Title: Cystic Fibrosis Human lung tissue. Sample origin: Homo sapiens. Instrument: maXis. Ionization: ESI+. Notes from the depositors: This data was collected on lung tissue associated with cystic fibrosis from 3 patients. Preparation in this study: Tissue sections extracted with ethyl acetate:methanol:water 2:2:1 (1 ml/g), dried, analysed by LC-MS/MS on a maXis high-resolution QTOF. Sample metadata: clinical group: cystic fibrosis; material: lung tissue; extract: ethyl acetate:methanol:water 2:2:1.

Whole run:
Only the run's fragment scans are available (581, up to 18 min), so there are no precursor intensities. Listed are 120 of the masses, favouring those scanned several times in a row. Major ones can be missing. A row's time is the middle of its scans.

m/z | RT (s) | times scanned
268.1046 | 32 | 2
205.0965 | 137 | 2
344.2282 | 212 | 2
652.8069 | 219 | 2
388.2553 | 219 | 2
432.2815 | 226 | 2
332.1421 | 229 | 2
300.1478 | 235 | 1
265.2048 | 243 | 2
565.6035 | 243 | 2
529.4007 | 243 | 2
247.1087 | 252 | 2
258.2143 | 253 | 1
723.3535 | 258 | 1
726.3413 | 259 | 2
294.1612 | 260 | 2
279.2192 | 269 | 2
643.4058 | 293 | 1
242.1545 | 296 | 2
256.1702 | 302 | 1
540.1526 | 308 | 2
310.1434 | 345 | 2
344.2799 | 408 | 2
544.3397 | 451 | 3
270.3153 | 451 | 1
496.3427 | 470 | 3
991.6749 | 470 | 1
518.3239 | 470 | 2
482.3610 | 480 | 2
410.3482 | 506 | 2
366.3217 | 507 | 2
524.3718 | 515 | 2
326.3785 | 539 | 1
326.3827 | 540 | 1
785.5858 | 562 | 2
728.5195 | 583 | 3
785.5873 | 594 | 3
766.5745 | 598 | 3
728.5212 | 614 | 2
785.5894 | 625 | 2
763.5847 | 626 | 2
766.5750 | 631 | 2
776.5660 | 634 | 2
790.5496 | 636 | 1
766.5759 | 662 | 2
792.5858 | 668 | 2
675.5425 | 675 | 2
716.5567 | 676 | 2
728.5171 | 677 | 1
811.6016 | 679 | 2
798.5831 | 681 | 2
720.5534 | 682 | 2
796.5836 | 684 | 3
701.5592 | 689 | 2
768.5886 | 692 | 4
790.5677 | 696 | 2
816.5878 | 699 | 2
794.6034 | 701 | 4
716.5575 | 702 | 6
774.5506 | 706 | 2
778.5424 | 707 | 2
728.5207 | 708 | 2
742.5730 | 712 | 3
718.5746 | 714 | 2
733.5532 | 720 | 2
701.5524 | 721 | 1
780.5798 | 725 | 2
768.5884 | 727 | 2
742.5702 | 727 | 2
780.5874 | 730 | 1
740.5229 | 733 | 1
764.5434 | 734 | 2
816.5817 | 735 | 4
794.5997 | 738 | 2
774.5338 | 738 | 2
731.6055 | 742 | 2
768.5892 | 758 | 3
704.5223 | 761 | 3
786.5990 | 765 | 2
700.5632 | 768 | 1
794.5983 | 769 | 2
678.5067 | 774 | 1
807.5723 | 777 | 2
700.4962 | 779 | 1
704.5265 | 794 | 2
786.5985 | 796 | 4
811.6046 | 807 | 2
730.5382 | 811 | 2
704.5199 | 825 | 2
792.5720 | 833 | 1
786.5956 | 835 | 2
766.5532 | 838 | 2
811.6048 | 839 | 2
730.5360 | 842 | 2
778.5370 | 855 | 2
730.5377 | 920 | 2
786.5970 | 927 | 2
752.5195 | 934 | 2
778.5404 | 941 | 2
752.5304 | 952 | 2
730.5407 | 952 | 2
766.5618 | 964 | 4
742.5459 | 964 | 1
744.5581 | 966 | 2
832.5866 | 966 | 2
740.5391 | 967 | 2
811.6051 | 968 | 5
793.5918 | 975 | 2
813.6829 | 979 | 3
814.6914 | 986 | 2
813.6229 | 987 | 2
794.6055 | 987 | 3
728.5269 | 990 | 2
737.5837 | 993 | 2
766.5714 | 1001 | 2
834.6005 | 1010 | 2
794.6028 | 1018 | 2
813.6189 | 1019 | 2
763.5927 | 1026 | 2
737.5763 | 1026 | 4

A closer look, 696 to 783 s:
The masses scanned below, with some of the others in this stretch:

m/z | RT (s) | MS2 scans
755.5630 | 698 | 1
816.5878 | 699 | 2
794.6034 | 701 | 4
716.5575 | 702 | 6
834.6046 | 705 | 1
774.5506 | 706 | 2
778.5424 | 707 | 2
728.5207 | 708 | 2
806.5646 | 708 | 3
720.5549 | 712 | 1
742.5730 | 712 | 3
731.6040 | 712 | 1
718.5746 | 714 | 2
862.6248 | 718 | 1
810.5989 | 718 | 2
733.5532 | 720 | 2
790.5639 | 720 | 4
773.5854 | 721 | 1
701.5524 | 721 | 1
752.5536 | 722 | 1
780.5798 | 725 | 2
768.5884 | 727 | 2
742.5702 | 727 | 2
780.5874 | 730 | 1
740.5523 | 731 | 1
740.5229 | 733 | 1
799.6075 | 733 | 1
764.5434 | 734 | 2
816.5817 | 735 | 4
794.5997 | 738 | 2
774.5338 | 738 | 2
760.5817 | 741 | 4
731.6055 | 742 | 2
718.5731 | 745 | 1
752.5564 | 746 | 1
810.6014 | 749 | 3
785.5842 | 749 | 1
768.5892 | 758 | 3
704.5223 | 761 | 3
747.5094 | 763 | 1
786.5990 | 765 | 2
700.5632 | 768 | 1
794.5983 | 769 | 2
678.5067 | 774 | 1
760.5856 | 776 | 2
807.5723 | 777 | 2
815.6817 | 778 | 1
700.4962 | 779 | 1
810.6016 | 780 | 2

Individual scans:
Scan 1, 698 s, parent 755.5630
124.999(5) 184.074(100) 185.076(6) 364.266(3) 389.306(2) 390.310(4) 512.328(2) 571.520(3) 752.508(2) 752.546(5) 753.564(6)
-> C42H80N2O7P+; most likely C42H79N2O7P as [M+H]+. No structure assigned.

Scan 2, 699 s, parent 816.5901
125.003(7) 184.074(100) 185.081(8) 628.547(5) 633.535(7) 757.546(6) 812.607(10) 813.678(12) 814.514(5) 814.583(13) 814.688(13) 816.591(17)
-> Ion formula probably C46H84NNaO7P+. Class: Glycerophospholipids. This scan alone may not settle the call.

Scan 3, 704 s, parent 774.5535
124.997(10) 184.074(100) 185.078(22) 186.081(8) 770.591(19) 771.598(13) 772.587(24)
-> Ion formula probably C45H77NO7P+.

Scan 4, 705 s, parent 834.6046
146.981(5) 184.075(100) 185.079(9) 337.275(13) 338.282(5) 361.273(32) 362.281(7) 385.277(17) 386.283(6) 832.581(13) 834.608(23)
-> C48H85NO8P+; most likely C48H84NO8P as [M+H]+. No structure assigned.
Fragment ions:
  834.608 precursor
  361.273 C23H37O3+
  337.275 C21H37O3+

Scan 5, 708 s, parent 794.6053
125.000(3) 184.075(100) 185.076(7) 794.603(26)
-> Lipid: PC O-38:5 (C46H84NO7P, [M+H]+). Only the total of carbons and double bonds is known.

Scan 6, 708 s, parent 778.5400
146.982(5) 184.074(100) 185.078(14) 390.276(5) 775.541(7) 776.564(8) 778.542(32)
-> Probably PC 36:6, C44H76NO8P, as [M+H]+.

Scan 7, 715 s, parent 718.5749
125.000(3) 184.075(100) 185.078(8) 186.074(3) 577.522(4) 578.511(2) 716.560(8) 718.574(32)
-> Level 3: PC O-32:1 | C40H80NO7P | [M+H]+.

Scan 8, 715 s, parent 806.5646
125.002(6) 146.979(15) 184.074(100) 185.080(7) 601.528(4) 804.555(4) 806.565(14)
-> C46H81NO8P+; most likely C46H80NO8P as [M+H]+. No structure assigned.

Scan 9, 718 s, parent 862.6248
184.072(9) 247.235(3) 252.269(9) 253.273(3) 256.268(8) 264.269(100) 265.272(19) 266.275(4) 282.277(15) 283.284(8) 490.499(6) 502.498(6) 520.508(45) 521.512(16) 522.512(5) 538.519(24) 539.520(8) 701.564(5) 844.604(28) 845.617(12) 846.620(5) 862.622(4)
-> [M+H]+ of C46H87NO13. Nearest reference: Hex2Cer 18:1;O2/16:0; the fit is partial. Double-bond positions are not determined.
Fragment ions:
  862.622 precursor
  538.519 C34H68NO3+
  520.508 C34H66NO2+
  502.498 C34H64NO+
  490.499 C33H64NO+
  282.277 C18H36NO+
  264.269 C18H34N+
  252.269 C17H34N+

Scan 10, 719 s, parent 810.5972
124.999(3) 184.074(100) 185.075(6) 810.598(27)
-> phosphatidylcholine; PC 38:4; C46H84NO8P; [M+H]+.

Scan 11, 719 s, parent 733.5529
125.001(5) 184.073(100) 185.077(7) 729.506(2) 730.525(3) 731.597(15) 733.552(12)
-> Ion formula probably C39H78N2O8P+. This ion alone may not settle the call.

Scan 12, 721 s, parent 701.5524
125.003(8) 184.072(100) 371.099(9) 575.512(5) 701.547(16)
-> Tentatively the lipid SM 34:2;O2 (C39H77N2O6P, [M+H]+).

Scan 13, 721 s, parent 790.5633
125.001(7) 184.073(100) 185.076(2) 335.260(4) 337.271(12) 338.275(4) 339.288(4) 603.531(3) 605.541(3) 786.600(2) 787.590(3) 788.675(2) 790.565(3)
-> C42H81NO10P+; most likely C42H80NO10P as [M+H]+. No structure assigned.
Fragment ions:
  790.565 precursor
  339.288 C21H39O3+
  337.271 C21H37O3+

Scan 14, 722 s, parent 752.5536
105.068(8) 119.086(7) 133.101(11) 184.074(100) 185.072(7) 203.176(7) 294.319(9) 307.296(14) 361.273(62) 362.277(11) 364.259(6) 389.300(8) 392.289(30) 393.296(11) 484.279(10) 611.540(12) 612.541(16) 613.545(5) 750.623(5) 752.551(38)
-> Composition C43H79NO7P+; not identified further. Class: Glycerophospholipids.
Fragment ions:
  752.551 precursor
  611.540 C41H71O3+
  484.279 C25H43NO6P+
  392.289 C20H43NO4P+
  364.259 C18H39NO4P+
  361.273 C23H37O3+
  294.319 C20H40N+
  133.101 C10H13+
  119.086 C9H11+
  105.068 C8H9+

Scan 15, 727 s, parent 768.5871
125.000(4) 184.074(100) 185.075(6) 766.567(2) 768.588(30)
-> [M+H]+ of PC O-36:4, C44H82NO7P (rule-based lipid annotation).

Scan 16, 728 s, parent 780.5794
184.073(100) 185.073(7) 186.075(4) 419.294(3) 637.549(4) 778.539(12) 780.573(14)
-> Ion formula probably C45H81NO7P+.

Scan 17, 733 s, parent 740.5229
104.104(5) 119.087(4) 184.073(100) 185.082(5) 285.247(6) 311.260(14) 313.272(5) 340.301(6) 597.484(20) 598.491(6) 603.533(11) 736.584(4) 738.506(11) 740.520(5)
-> Composition C41H75NO8P+; not identified further.
Fragment ions:
  740.520 precursor
  598.491 C35H69NO4P+
  340.301 C24H38N+
  313.272 C19H37O3+
  311.260 C19H35O3+
  119.087 C9H11+

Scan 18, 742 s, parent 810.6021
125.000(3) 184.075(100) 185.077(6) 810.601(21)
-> C46H85NO8P+; most likely C46H84NO8P as [M+H]+. No structure assigned.

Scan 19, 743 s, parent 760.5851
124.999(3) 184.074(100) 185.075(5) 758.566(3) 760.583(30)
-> phosphatidylcholine; PC 34:1; C42H82NO8P; [M+H]+.

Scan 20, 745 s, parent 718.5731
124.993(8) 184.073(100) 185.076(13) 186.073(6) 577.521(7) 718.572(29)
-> ether phosphatidylcholine; PC O-32:1; C40H80NO7P; [M+H]+.
Fragment ions:
  718.572 precursor
  577.521 C37H69O4+

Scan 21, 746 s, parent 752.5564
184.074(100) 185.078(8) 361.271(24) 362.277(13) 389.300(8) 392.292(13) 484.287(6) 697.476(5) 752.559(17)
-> Composition C43H79NO7P+; not identified further.
Fragment ions:
  752.559 precursor
  484.287 C25H43NO6P+
  361.271 C23H37O3+

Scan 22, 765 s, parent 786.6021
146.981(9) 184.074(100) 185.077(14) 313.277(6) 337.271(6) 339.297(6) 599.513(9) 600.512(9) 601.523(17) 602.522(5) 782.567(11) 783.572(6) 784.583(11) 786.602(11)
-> Composition C44H85NO8P+; not identified further.
Fragment ions:
  786.602 precursor
  602.522 C35H73NO4P+
  601.523 C39H69O4+
  600.512 C35H71NO4P+
  337.271 C21H37O3+

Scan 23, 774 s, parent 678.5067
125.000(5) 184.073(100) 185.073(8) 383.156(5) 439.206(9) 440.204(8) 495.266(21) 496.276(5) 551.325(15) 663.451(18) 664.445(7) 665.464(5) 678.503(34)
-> [M+H]+ of PC 28:0, C36H72NO8P (rule-based lipid annotation). Only the total of carbons and double bonds is known.

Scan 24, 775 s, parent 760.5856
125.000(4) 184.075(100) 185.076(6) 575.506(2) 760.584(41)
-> Level 3: PC 34:1 | C42H82NO8P | [M+H]+.

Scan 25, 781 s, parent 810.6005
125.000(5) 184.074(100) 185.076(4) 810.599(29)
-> Lipid: PC 38:4 (C46H84NO8P, [M+H]+). Only the total of carbons and double bonds is known.

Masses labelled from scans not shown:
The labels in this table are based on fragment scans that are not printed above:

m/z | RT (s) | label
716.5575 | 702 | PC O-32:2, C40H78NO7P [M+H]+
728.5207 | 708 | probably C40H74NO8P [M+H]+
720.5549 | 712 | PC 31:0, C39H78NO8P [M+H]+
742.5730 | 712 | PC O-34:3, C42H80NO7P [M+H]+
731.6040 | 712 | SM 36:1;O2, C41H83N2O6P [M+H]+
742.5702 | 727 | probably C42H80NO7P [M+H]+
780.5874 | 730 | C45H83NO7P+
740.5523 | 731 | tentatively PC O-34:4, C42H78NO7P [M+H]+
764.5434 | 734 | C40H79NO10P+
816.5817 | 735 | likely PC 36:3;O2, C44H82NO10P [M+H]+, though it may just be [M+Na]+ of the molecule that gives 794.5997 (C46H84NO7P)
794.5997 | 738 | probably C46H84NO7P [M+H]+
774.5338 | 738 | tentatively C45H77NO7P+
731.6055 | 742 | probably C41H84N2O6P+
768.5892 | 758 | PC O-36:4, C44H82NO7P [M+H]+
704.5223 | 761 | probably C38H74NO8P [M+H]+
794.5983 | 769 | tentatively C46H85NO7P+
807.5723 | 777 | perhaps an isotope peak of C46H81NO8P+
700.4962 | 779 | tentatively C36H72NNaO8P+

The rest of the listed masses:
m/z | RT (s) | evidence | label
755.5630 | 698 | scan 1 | probably C42H79N2O7P [M+H]+
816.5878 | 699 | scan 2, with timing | probably [M+Na]+ of the molecule that gives 794.6034 (PC O-38:5)
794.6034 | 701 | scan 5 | PC O-38:5, C46H84NO7P [M+H]+
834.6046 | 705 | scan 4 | probably C48H84NO8P [M+H]+
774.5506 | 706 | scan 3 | tentatively C45H77NO7P+
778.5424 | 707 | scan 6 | likely PC 36:6, C44H76NO8P [M+H]+
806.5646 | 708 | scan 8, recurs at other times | probably C46H80NO8P [M+H]+ (perhaps background, or a peak's tail)
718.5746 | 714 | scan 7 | PC O-32:1, C40H80NO7P [M+H]+
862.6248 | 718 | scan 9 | tentatively Hex2Cer 18:1;O2/16:0 or an isomer, C46H87NO13 [M+H]+
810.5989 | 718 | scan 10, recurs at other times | PC 38:4, C46H84NO8P [M+H]+ (perhaps background, or a peak's tail)
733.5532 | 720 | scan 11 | tentatively C39H78N2O8P+
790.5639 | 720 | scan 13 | probably C42H80NO10P [M+H]+
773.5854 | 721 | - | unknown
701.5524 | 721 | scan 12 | tentatively SM 34:2;O2, C39H77N2O6P [M+H]+
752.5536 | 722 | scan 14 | C43H79NO7P+
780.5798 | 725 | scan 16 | perhaps an isotope peak of C45H81NO7P+
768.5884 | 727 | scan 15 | PC O-36:4, C44H82NO7P [M+H]+
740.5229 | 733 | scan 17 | C41H75NO8P+
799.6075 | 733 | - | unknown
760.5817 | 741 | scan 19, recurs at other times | PC 34:1, C42H82NO8P [M+H]+ (perhaps background, or a peak's tail)
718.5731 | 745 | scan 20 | PC O-32:1, C40H80NO7P [M+H]+
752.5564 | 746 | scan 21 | C43H79NO7P+
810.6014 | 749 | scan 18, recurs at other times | probably C46H84NO8P [M+H]+ (perhaps background, or a peak's tail)
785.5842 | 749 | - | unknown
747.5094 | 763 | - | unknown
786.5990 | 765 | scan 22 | C44H85NO8P+
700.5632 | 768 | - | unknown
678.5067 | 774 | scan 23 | PC 28:0, C36H72NO8P [M+H]+
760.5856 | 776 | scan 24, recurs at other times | PC 34:1, C42H82NO8P [M+H]+ (perhaps background, or a peak's tail)
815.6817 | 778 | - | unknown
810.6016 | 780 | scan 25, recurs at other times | PC 38:4, C46H84NO8P [M+H]+ (perhaps background, or a peak's tail)

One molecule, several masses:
- At 701 s, 2 masses probably come from one molecule, PC O-38:5 (C46H84NO7P): 794.6034 [M+H]+ and 816.5878 [M+Na]+.